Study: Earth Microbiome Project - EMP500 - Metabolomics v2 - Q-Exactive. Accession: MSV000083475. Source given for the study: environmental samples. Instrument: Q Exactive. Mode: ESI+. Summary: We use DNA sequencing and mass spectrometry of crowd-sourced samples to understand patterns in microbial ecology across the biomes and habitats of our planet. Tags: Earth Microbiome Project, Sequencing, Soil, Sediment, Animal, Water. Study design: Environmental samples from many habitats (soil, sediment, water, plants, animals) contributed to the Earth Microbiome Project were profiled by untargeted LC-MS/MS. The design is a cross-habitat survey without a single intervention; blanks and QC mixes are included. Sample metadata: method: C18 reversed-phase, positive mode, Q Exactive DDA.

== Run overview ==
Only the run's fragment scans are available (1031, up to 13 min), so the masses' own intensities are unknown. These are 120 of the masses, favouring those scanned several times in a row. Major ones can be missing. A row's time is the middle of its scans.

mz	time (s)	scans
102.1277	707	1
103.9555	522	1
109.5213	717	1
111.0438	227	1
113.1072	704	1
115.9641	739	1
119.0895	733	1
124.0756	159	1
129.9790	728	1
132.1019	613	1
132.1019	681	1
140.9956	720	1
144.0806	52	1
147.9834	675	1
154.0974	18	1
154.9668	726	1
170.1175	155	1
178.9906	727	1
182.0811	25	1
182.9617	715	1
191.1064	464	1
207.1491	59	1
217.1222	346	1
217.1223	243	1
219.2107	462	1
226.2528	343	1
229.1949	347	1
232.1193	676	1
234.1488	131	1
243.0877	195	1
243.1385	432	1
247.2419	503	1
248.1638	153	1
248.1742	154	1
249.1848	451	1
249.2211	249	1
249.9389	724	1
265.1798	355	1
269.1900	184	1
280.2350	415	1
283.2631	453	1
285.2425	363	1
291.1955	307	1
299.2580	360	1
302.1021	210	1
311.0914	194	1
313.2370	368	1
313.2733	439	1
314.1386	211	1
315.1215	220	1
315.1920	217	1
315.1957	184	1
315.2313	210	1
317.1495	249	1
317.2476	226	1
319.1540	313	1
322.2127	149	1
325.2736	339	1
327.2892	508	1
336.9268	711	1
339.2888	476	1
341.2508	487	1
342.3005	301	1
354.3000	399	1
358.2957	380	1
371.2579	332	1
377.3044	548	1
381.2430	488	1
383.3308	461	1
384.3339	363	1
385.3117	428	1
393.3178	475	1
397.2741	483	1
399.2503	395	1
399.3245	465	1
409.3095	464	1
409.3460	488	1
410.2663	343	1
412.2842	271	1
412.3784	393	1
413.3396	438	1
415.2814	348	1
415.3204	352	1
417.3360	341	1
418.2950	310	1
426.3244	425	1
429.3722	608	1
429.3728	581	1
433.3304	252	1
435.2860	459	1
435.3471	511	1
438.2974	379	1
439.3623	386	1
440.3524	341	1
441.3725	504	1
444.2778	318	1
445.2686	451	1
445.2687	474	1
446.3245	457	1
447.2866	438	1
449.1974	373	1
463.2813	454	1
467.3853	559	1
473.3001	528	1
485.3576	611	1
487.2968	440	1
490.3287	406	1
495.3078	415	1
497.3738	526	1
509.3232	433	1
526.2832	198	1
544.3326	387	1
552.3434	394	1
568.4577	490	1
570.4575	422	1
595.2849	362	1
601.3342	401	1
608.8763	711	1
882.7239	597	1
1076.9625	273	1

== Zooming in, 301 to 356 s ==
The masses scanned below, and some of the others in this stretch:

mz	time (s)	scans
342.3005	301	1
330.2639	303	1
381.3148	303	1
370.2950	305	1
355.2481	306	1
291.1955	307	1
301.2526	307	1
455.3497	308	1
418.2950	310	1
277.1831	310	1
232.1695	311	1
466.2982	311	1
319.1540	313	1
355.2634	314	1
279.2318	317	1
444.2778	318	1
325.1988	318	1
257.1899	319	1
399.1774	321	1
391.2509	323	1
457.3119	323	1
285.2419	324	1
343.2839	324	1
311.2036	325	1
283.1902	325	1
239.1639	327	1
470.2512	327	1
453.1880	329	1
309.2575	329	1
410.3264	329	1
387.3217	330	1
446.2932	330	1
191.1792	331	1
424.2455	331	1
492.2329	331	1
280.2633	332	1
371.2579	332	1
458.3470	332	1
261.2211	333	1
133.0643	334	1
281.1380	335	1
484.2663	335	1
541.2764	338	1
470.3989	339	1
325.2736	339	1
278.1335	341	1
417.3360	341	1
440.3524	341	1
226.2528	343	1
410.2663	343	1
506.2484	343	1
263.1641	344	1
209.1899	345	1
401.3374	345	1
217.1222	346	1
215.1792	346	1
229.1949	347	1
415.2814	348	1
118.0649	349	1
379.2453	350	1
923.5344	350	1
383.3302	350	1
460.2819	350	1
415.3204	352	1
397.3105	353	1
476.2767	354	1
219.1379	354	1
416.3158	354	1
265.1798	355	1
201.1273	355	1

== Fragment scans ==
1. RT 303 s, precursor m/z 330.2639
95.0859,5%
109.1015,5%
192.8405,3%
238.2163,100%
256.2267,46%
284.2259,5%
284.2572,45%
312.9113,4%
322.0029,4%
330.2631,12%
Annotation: Likely formula C18H35NO4 ([M+H]+, ion C18H36NO4+). Confidence 0.75. Class: Carboxylic acids and derivatives.
Candidates for C18H35NO4 [M+H]+, with the chance of each: CCCCCCCCCCCCNC(CCCC(=O)O)C(=O)O 0.11; other 0.89
Peak formulas, by exact mass: 95.0859: C7H11+; 109.1015: C8H13+; 238.2163: C15H28NO+ loss of C3H8O3; 256.2267: C15H30NO2+ loss of C3H6O2; 330.2631: C18H36NO4+ (precursor)

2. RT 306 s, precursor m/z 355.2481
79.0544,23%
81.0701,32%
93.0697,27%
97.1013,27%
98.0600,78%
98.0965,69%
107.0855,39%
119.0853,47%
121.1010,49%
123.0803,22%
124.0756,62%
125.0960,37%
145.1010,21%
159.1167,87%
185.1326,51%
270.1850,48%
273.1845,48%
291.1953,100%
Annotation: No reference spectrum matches. No confident formula. By mass alone: 145.1010 C11H13+, 125.0960 C8H13O+, 124.0756 C7H10NO+, 123.0803 C8H11O+, 121.1010 C9H13+, 119.0853 C9H11+, 107.0855 C8H11+, 98.0965 C6H12N+, 98.0600 C5H8NO+, 97.1013 C7H13+, 93.0697 C7H9+, 81.0701 C6H9+, 79.0544 C6H7+.

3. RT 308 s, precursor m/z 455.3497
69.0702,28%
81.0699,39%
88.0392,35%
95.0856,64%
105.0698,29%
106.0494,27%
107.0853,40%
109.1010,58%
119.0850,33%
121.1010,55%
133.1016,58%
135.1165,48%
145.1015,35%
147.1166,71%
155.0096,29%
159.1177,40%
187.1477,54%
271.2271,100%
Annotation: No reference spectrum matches. No confident formula. By mass alone: 147.1166 C11H15+, 145.1015 C11H13+, 135.1165 C10H15+, 133.1016 C10H13+, 121.1010 C9H13+, 119.0850 C9H11+, 109.1010 C8H13+, 107.0853 C8H11+, 106.0494 C3H8NO3+, 105.0698 C8H9+, 95.0856 C7H11+, 88.0392 C3H6NO2+, 81.0699 C6H9+, 69.0702 C5H9+.

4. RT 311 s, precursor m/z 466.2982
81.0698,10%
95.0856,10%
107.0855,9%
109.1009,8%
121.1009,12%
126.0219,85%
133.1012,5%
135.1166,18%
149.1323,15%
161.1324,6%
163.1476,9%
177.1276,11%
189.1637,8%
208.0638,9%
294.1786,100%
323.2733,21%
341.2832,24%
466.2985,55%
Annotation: Composition C26H44NO4S+; not identified further. Confidence 1.00. Class: Steroids and steroid derivatives.
Peak formulas, by exact mass: 81.0698: C6H9+; 95.0856: C7H11+; 107.0855: C8H11+; 109.1009: C8H13+; 121.1009: C9H13+; 126.0219: C2H8NO3S+; 133.1012: C10H13+; 135.1166: C10H15+; 149.1323: C11H17+; 161.1324: C12H17+; 163.1476: C12H19+; 177.1276: C12H17O+; 189.1637: C14H21+; 208.0638: C7H14NO4S+; 323.2733: C24H35+; 341.2832: C24H37O+; 466.2985: C26H44NO4S+ (precursor)

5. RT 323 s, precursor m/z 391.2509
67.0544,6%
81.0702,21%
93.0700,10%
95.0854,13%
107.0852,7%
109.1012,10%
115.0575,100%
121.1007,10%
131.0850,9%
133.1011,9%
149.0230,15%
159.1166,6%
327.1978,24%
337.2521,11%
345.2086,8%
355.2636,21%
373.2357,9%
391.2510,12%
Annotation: Ion formula probably C20H39O5S+. Another ion of the same compound would help confirm this. Confidence 0.80.
Peak formulas, by exact mass: 67.0544: C5H7+; 81.0702: C6H9+; 93.0700: C7H9+; 95.0854: C7H11+; 107.0852: C8H11+; 109.1012: C8H13+; 115.0575: C6H11S+; 121.1007: C9H13+; 131.0850: C10H11+; 133.1011: C10H13+; 159.1166: C12H15+; 327.1978: C18H31O3S+; 345.2086: C18H33O4S+ loss of C2H6O; 391.2510: C20H39O5S+ (precursor)

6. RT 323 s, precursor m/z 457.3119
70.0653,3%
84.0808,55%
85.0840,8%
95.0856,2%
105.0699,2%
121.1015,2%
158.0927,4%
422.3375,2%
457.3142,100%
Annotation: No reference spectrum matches. No confident formula. By mass alone: 158.0927 C6H12N3O2+, 84.0808 C5H10N+. Often a marker: 84.0808 (lysine or pipecolate immonium); isomers are possible.

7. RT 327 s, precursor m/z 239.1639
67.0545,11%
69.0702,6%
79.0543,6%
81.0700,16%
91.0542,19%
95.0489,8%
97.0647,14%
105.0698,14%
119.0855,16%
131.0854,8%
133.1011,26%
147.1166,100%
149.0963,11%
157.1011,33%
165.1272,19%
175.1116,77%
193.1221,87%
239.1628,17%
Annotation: Level 3: related to the [M+H]+ ion of Methyl jasmonate, CCC=CCC1C(=O)CCC1CC(=O)OC, with +CH2 (+14.0157 Da). So [M+H]+ of C14H22O3. The link is tentative.
Peak formulas, by exact mass: 67.0545: C5H7+; 69.0702: C5H9+; 79.0543: C6H7+; 81.0700: C6H9+; 91.0542: C7H7+; 95.0489: C6H7O+; 97.0647: C6H9O+; 105.0698: C8H9+; 119.0855: C9H11+; 131.0854: C10H11+; 133.1011: C10H13+; 147.1166: C11H15+ loss of C3H8O3; 149.0963: C10H13O+ loss of C4H10O2; 165.1272: C11H17O+ loss of C3H6O2; 175.1116: C12H15O+; 193.1221: C12H17O2+ loss of C2H6O; 239.1628: C14H23O3+ (precursor)

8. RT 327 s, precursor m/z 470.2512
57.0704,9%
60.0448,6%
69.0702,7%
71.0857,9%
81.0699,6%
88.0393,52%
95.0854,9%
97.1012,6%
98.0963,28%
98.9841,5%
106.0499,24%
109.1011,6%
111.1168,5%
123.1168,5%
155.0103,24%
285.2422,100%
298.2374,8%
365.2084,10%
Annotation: A weak lead: LPS 14:0, C20H40NO9P, [M+H]+. Confidence 0.58.
Peak formulas, by exact mass: 57.0704: C4H9+; 60.0448: C2H6NO+; 69.0702: C5H9+; 71.0857: C5H11+; 81.0699: C6H9+; 88.0393: C3H6NO2+; 95.0854: C7H11+; 97.1012: C7H13+; 98.0963: C6H12N+; 98.9841: H4O4P+; 106.0499: C3H8NO3+; 109.1011: C8H13+; 111.1168: C8H15+; 123.1168: C9H15+; 155.0103: C3H8O5P+; 285.2422: C17H33O3+; 298.2374: C17H32NO3+; 365.2084: C17H34O6P+

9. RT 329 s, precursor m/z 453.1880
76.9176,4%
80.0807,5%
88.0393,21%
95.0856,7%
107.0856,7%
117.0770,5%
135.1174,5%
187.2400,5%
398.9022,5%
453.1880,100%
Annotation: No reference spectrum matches. No confident formula. By mass alone: 107.0856 C8H11+, 95.0856 C7H11+, 88.0393 C3H6NO2+.

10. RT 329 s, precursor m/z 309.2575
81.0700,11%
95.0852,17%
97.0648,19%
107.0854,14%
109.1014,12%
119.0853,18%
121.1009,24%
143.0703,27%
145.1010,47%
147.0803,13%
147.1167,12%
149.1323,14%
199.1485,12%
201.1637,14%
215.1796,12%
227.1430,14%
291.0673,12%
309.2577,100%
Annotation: Composition C23H33+; not identified further. Another ion of the same compound would help confirm this. Confidence 0.96.
Peak formulas, by exact mass: 81.0700: C6H9+; 95.0852: C7H11+; 107.0854: C8H11+; 109.1014: C8H13+; 119.0853: C9H11+; 121.1009: C9H13+; 145.1010: C11H13+; 147.1167: C11H15+; 149.1323: C11H17+; 199.1485: C15H19+; 201.1637: C15H21+; 215.1796: C16H23+ loss of C7H10; 309.2577: C23H33+ (precursor)

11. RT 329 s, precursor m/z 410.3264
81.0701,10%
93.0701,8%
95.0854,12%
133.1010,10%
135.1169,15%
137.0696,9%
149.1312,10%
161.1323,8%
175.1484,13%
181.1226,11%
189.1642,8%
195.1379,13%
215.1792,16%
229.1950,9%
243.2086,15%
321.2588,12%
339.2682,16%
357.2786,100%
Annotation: Tentative: Deoxycholic acid (C24H40O4, [M+NH4]+), CC(CCC(=O)O)C1CCC2C3CCC4CC(O)CCC4(C)C3CC(O)C12C, or a close isomer. The isomer ChenoDeoxyCholic acid (CC(CCC(=O)O)C1CCC2C3C(O)CC4CC(O)CCC4(C)C3CCC12C) fits about as well.
Peak formulas, by exact mass: 81.0701: C6H9+; 93.0701: C7H9+; 95.0854: C7H11+; 133.1010: C10H13+; 135.1169: C10H15+; 161.1323: C12H17+; 175.1484: C13H19+; 181.1226: C11H17O2+; 189.1642: C14H21+; 195.1379: C12H19O2+; 215.1792: C16H23+; 339.2682: C24H35O+; 357.2786: C24H37O2+ loss of 2 H2O + NH3

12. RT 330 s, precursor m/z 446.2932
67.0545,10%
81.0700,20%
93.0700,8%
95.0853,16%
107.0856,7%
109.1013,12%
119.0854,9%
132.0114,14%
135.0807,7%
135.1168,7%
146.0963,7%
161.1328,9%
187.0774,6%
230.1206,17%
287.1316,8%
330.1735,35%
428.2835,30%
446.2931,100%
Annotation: Ion formula probably C23H44NO5S+. Confidence 0.79.
Peak formulas, by exact mass: 67.0545: C5H7+; 81.0700: C6H9+; 93.0700: C7H9+; 95.0853: C7H11+; 107.0856: C8H11+; 109.1013: C8H13+; 119.0854: C9H11+; 132.0114: C4H6NO2S+; 135.0807: C9H11O+; 135.1168: C10H15+; 146.0963: C10H12N+; 161.1328: C12H17+; 230.1206: C11H20NO2S+; 287.1316: C14H23O4S+; 330.1735: C16H28NO4S+; 428.2835: C23H42NO4S+ loss of H2O; 446.2931: C23H44NO5S+ (precursor)

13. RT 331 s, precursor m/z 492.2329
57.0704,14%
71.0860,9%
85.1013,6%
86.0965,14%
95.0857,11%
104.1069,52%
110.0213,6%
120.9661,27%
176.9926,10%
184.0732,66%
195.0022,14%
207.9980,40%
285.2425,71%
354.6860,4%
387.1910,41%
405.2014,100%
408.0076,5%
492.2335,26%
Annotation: Comes out with scan 8, and the two masses fit one molecule, C20H40NO9P, as [M+H]+ there and [M+Na]+ here. A weak lead: LPS 14:0, C20H40NO9P, [M+Na]+. Confidence 0.66.
Peak formulas, by exact mass: 57.0704: C4H9+; 71.0860: C5H11+; 85.1013: C6H13+; 86.0965: C5H12N+; 95.0857: C7H11+; 104.1069: C5H14NO+; 110.0213: C3H5NNaO2+; 176.9926: C3H7NaO5P+; 195.0022: C3H9NaO6P+; 207.9980: C3H8NNaO6P+; 285.2425: C17H33O3+; 387.1910: C17H33NaO6P+; 405.2014: C17H35NaO7P+ loss of C3H5NO2; 492.2335: C20H40NNaO9P+ (precursor)

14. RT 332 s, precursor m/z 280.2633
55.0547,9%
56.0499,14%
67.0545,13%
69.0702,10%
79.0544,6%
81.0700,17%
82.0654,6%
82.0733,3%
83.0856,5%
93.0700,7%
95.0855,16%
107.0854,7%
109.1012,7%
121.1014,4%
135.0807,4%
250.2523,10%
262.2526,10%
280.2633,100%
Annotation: A weak lead: SPB 18:2;O2, C18H35NO2, [M+H-H2O]+. Confidence 0.67.
Peak formulas, by exact mass: 55.0547: C4H7+; 56.0499: C3H6N+; 67.0545: C5H7+; 69.0702: C5H9+; 79.0544: C6H7+; 81.0700: C6H9+; 82.0654: C5H8N+; 83.0856: C6H11+; 93.0700: C7H9+; 95.0855: C7H11+; 107.0854: C8H11+; 109.1012: C8H13+; 121.1014: C9H13+; 135.0807: C9H11O+; 250.2523: C17H32N+ loss of CH2O; 262.2526: C18H32N+ loss of H2O; 280.2633: C18H34NO+ (precursor)

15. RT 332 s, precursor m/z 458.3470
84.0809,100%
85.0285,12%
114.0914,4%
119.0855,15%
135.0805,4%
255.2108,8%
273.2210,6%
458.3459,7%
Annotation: A weak lead: CAR 18:1;O2, C25H47NO6, [M+H]+. A better scan would help confirm this. Confidence 0.71.
Peak formulas, by exact mass: 84.0809: C5H10N+; 85.0285: C4H5O2+; 119.0855: C9H11+; 458.3459: C25H48NO6+ (precursor)

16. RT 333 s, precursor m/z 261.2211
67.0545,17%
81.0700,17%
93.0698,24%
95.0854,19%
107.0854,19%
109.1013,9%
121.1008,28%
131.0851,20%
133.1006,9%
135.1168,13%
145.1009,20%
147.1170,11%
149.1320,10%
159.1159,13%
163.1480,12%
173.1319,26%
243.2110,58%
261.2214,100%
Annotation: A weak lead: FA 18:3, C18H30O2, [M+H-H2O]+. Confidence 0.53.
Peak formulas, by exact mass: 67.0545: C5H7+; 81.0700: C6H9+; 93.0698: C7H9+; 95.0854: C7H11+; 107.0854: C8H11+; 109.1013: C8H13+; 121.1008: C9H13+; 131.0851: C10H11+; 133.1006: C10H13+; 135.1168: C10H15+; 145.1009: C11H13+; 147.1170: C11H15+; 149.1320: C11H17+; 159.1159: C12H15+; 163.1480: C12H19+ loss of C6H10O; 173.1319: C13H17+ loss of C5H12O; 243.2110: C18H27+ loss of H2O; 261.2214: C18H29O+ (precursor)

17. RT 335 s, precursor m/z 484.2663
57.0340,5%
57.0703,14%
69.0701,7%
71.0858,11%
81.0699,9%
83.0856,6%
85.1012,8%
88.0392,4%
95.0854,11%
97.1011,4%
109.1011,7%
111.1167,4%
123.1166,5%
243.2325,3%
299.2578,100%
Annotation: Composition C21H43NO9P+; not identified further. Confidence 1.00. Class: Glycerophospholipids.
Peak formulas, by exact mass: 57.0340: C3H5O+; 57.0703: C4H9+; 69.0701: C5H9+; 71.0858: C5H11+; 81.0699: C6H9+; 83.0856: C6H11+; 85.1012: C6H13+; 88.0392: C3H6NO2+; 95.0854: C7H11+; 97.1011: C7H13+; 109.1011: C8H13+; 123.1166: C9H15+; 299.2578: C18H35O3+

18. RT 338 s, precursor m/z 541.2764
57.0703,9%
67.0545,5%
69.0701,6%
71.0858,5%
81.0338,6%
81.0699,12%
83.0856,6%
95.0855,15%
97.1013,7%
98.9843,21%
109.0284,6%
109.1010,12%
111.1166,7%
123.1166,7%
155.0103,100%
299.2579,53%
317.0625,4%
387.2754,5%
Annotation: A weak lead: LPI 15:0, C24H47O12P, [M+H-H2O]+. Confidence 0.68.
Peak formulas, by exact mass: 57.0703: C4H9+; 67.0545: C5H7+; 69.0701: C5H9+; 71.0858: C5H11+; 81.0338: C5H5O+; 81.0699: C6H9+; 83.0856: C6H11+; 95.0855: C7H11+; 97.1013: C7H13+; 98.9843: H4O4P+; 109.0284: C6H5O2+; 109.1010: C8H13+; 111.1166: C8H15+; 123.1166: C9H15+; 155.0103: C3H8O5P+; 299.2579: C18H35O3+; 317.0625: C9H18O10P+

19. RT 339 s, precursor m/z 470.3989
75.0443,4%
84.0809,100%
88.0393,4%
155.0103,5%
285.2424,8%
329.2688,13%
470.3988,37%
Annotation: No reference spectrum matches. Candidate ion formulas, none certain: C31H52NO2+ 0.77. The first would be C31H51NO2 as [M+H]+. If C31H52NO2+: assigned ions: 88.0393 C3H6NO2+, 84.0809 C5H10N+.

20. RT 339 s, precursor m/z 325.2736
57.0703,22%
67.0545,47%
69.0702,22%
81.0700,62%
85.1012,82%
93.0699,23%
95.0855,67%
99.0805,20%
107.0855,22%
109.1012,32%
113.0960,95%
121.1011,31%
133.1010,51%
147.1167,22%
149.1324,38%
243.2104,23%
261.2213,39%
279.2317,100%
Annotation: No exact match. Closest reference: FA 18:1;O2 ([M+H-H2O]+ 297.2424), shifted by +28.0313 (+C2H4). That gives C20H37O3+. Likely change: C2H4 more (chain two carbons longer, or two methyls). Treat the relationship as a lead only.
Peak formulas, by exact mass: 57.0703: C4H9+; 67.0545: C5H7+; 69.0702: C5H9+; 81.0700: C6H9+; 85.1012: C6H13+; 93.0699: C7H9+; 95.0855: C7H11+; 99.0805: C6H11O+; 107.0855: C8H11+; 109.1012: C8H13+; 113.0960: C7H13O+; 121.1011: C9H13+; 133.1010: C10H13+; 147.1167: C11H15+; 149.1324: C11H17+; 243.2104: C18H27+; 261.2213: C18H29O+; 279.2317: C18H31O2+ loss of C2H6O

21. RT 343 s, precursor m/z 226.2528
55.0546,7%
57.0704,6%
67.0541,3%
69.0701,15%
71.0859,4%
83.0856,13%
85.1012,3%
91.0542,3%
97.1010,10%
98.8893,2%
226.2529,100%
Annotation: Composition C15H32N+; not identified further. Confidence 1.00.
Peak formulas, by exact mass: 55.0546: C4H7+; 57.0704: C4H9+; 67.0541: C5H7+; 69.0701: C5H9+; 71.0859: C5H11+; 83.0856: C6H11+; 85.1012: C6H13+; 97.1010: C7H13+; 226.2529: C15H32N+ (precursor)

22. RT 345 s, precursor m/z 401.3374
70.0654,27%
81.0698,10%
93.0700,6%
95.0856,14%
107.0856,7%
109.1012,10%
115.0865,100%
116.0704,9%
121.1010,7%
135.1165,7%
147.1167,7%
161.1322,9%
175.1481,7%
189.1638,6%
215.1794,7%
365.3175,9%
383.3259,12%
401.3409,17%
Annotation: Ion formula probably C22H45N2O4+. Confidence 0.52.
Peak formulas, by exact mass: 70.0654: C4H8N+; 81.0698: C6H9+; 93.0700: C7H9+; 95.0856: C7H11+; 107.0856: C8H11+; 109.1012: C8H13+; 115.0865: C5H11N2O+; 116.0704: C5H10NO2+; 121.1010: C9H13+; 135.1165: C10H15+; 147.1167: C11H15+; 161.1322: C12H17+; 175.1481: C13H19+; 189.1638: C14H21+; 215.1794: C16H23+; 383.3259: C22H43N2O3+ loss of H2O; 401.3409: C22H45N2O4+ (precursor)

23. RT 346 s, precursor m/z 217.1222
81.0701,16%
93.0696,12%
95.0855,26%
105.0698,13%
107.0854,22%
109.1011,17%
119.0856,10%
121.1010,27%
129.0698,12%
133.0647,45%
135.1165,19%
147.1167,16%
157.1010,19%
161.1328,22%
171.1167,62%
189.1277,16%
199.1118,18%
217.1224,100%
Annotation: Composition C14H17O2+; not identified further. Confidence 1.00.
Peak formulas, by exact mass: 81.0701: C6H9+; 93.0696: C7H9+; 95.0855: C7H11+; 105.0698: C8H9+; 107.0854: C8H11+; 109.1011: C8H13+; 119.0856: C9H11+ loss of C5H6O2; 121.1010: C9H13+ loss of C5H4O2; 129.0698: C10H9+ loss of C4H8O2; 133.0647: C9H9O+ loss of C5H8O; 135.1165: C10H15+ loss of C4H2O2; 147.1167: C11H15+ loss of C3H2O2; 157.1010: C12H13+ loss of C2H4O2; 161.1328: C12H17+ loss of C2O2; 171.1167: C13H15+ loss of CH2O2; 189.1277: C13H17O+ loss of CO; 199.1118: C14H15O+ loss of H2O; 217.1224: C14H17O2+ (precursor)

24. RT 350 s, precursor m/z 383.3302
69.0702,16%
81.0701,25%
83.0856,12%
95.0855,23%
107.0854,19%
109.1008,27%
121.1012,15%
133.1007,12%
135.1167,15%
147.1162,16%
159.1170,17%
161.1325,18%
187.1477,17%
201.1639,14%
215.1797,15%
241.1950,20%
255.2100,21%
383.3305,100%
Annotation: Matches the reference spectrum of 24-oxocholesterol (LMST01010133). Formula C27H44O2, ion [M+H-H2O]+, structure CC(C)C(=O)CCC(C)C1CCC2C3CC=C4CC(O)CCC4(C)C3CCC12C. No standard was run, so an isomer is possible.
Peak formulas, by exact mass: 69.0702: C5H9+; 81.0701: C6H9+; 83.0856: C6H11+; 95.0855: C7H11+; 107.0854: C8H11+; 109.1008: C8H13+; 121.1012: C9H13+; 133.1007: C10H13+; 135.1167: C10H15+; 147.1162: C11H15+; 159.1170: C12H15+; 161.1325: C12H17+; 187.1477: C14H19+; 201.1639: C15H21+; 215.1797: C16H23+; 255.2100: C19H27+; 383.3305: C27H43O+ (precursor)

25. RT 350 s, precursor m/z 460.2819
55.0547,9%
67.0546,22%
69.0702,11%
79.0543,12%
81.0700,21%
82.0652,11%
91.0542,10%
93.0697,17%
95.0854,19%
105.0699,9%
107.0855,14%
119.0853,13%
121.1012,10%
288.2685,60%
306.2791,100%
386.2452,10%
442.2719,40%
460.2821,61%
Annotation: Likely the lipid LPE O-18:4 (C23H42NO6P, [M+H]+). Confidence 0.82.
Peak formulas, by exact mass: 55.0547: C4H7+; 67.0546: C5H7+; 69.0702: C5H9+; 79.0543: C6H7+; 81.0700: C6H9+; 82.0652: C5H8N+; 91.0542: C7H7+; 93.0697: C7H9+; 95.0854: C7H11+; 105.0699: C8H9+; 107.0855: C8H11+; 119.0853: C9H11+; 121.1012: C9H13+; 288.2685: C20H34N+; 306.2791: C20H36NO+; 386.2452: C20H37NO4P+ loss of C3H6O2; 442.2719: C23H41NO5P+ loss of H2O; 460.2821: C23H43NO6P+ (precursor)

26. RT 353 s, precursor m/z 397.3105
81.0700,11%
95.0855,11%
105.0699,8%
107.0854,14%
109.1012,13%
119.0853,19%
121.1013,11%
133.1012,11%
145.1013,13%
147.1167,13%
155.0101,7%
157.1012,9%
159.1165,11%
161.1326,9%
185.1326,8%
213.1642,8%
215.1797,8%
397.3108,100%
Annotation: Composition C27H41O2+; not identified further. Confidence 1.00. Class: Steroids and steroid derivatives.
Peak formulas, by exact mass: 81.0700: C6H9+; 95.0855: C7H11+; 105.0699: C8H9+; 107.0854: C8H11+; 109.1012: C8H13+; 119.0853: C9H11+; 121.1013: C9H13+; 133.1012: C10H13+; 145.1013: C11H13+; 147.1167: C11H15+; 157.1012: C12H13+; 159.1165: C12H15+; 161.1326: C12H17+; 185.1326: C14H17+; 213.1642: C16H21+; 215.1797: C16H23+; 397.3108: C27H41O2+ (precursor)

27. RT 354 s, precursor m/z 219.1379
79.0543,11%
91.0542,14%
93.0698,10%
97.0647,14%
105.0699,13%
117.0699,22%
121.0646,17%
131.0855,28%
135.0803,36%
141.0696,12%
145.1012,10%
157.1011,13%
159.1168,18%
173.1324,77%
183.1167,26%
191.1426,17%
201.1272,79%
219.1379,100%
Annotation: Composition C14H19O2+; not identified further. Confidence 1.00.
Peak formulas, by exact mass: 79.0543: C6H7+; 91.0542: C7H7+; 93.0698: C7H9+; 97.0647: C6H9O+; 105.0699: C8H9+; 117.0699: C9H9+; 121.0646: C8H9O+ loss of C6H10O; 131.0855: C10H11+ loss of C4H8O2; 135.0803: C9H11O+ loss of C5H8O; 141.0696: C11H9+; 145.1012: C11H13+ loss of C3H6O2; 157.1011: C12H13+ loss of C2H6O2; 159.1168: C12H15+ loss of C2H4O2; 173.1324: C13H17+ loss of CH2O2; 183.1167: C14H15+ loss of 2 H2O; 191.1426: C13H19O+ loss of CO; 201.1272: C14H17O+ loss of H2O; 219.1379: C14H19O2+ (precursor)

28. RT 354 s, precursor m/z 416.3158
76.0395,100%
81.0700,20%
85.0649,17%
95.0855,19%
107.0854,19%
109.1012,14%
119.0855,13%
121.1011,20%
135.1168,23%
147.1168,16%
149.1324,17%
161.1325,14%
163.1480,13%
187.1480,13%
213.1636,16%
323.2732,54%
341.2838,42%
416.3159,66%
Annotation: Glycolithocholic acid, C26H43NO4, [M+H-H2O]+, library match (level 2). SMILES CC(CCC(=O)NCC(=O)O)C1CCC2C3CCC4CC(O)CCC4(C)C3CCC12C. (Lipids and lipid-like molecules > Steroids and steroid derivatives).
Peak formulas, by exact mass: 76.0395: C2H6NO2+; 81.0700: C6H9+; 85.0649: C5H9O+; 95.0855: C7H11+; 107.0854: C8H11+; 109.1012: C8H13+; 119.0855: C9H11+; 121.1011: C9H13+; 135.1168: C10H15+; 147.1168: C11H15+; 149.1324: C11H17+; 161.1325: C12H17+; 163.1480: C12H19+; 187.1480: C14H19+; 213.1636: C16H21+; 323.2732: C24H35+ loss of C2H7NO3; 341.2838: C24H37O+ loss of C2H5NO2; 416.3159: C26H42NO3+ (precursor)

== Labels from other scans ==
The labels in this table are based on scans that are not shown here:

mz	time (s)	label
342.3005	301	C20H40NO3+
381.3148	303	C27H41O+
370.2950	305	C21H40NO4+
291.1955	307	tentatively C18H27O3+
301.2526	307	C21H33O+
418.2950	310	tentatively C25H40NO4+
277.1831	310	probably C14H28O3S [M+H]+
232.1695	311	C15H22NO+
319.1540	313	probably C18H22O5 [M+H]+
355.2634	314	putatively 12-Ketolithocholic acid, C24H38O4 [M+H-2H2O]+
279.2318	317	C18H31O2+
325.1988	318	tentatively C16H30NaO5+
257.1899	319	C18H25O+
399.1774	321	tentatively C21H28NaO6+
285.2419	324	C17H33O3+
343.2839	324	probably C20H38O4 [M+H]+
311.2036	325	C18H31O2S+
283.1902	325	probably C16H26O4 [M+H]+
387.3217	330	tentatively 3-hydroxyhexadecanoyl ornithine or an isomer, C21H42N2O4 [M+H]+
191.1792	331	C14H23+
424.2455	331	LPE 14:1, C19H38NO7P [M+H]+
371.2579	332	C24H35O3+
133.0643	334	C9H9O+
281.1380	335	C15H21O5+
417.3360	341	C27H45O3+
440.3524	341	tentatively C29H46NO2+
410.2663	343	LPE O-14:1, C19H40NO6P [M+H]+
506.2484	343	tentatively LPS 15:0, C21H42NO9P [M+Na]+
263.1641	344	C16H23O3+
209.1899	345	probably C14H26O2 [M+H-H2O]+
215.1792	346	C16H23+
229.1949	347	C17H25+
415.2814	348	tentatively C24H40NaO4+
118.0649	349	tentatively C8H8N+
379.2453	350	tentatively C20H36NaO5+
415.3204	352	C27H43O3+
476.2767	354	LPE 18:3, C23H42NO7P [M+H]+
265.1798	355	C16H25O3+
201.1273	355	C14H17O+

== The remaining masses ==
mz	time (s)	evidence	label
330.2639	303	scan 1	probably C18H35NO4 [M+H]+
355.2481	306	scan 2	unknown
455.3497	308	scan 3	unknown
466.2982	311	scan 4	C26H44NO4S+
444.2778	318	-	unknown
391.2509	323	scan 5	tentatively C20H39O5S+
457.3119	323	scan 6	unknown
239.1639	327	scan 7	probably C14H22O3 [M+H]+
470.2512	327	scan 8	tentatively LPS 14:0, C20H40NO9P [M+H]+
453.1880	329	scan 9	unknown
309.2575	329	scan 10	probably C23H33+
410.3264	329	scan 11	tentatively Deoxycholic acid or an isomer, C24H40O4 [M+NH4]+
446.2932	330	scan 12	tentatively C23H44NO5S+
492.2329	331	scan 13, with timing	probably [M+Na]+ of the molecule that gives 470.2512 (tentatively LPS 14:0)
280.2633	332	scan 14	tentatively SPB 18:2;O2, C18H35NO2 [M+H-H2O]+
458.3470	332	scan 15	tentatively CAR 18:1;O2, C25H47NO6 [M+H]+
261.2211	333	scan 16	tentatively FA 18:3, C18H30O2 [M+H-H2O]+
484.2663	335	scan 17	C21H43NO9P+
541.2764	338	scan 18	tentatively LPI 15:0, C24H47O12P [M+H-H2O]+
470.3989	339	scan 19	unknown
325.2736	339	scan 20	C20H37O3+
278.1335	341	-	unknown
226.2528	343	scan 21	C15H32N+
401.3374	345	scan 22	tentatively C22H45N2O4+
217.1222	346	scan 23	C14H17O2+
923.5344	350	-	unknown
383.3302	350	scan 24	putatively 24-oxocholesterol (LMST01010133), C27H44O2 [M+H-H2O]+
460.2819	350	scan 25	likely LPE O-18:4, C23H42NO6P [M+H]+
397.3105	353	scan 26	C27H41O2+
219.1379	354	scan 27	C14H19O2+
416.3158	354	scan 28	putatively Glycolithocholic acid, C26H43NO4 [M+H-H2O]+

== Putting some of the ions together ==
- At 327 s, 2 masses probably come from one molecule, tentatively LPS 14:0 (C20H40NO9P): 470.2512 [M+H]+ and 492.2329 [M+Na]+.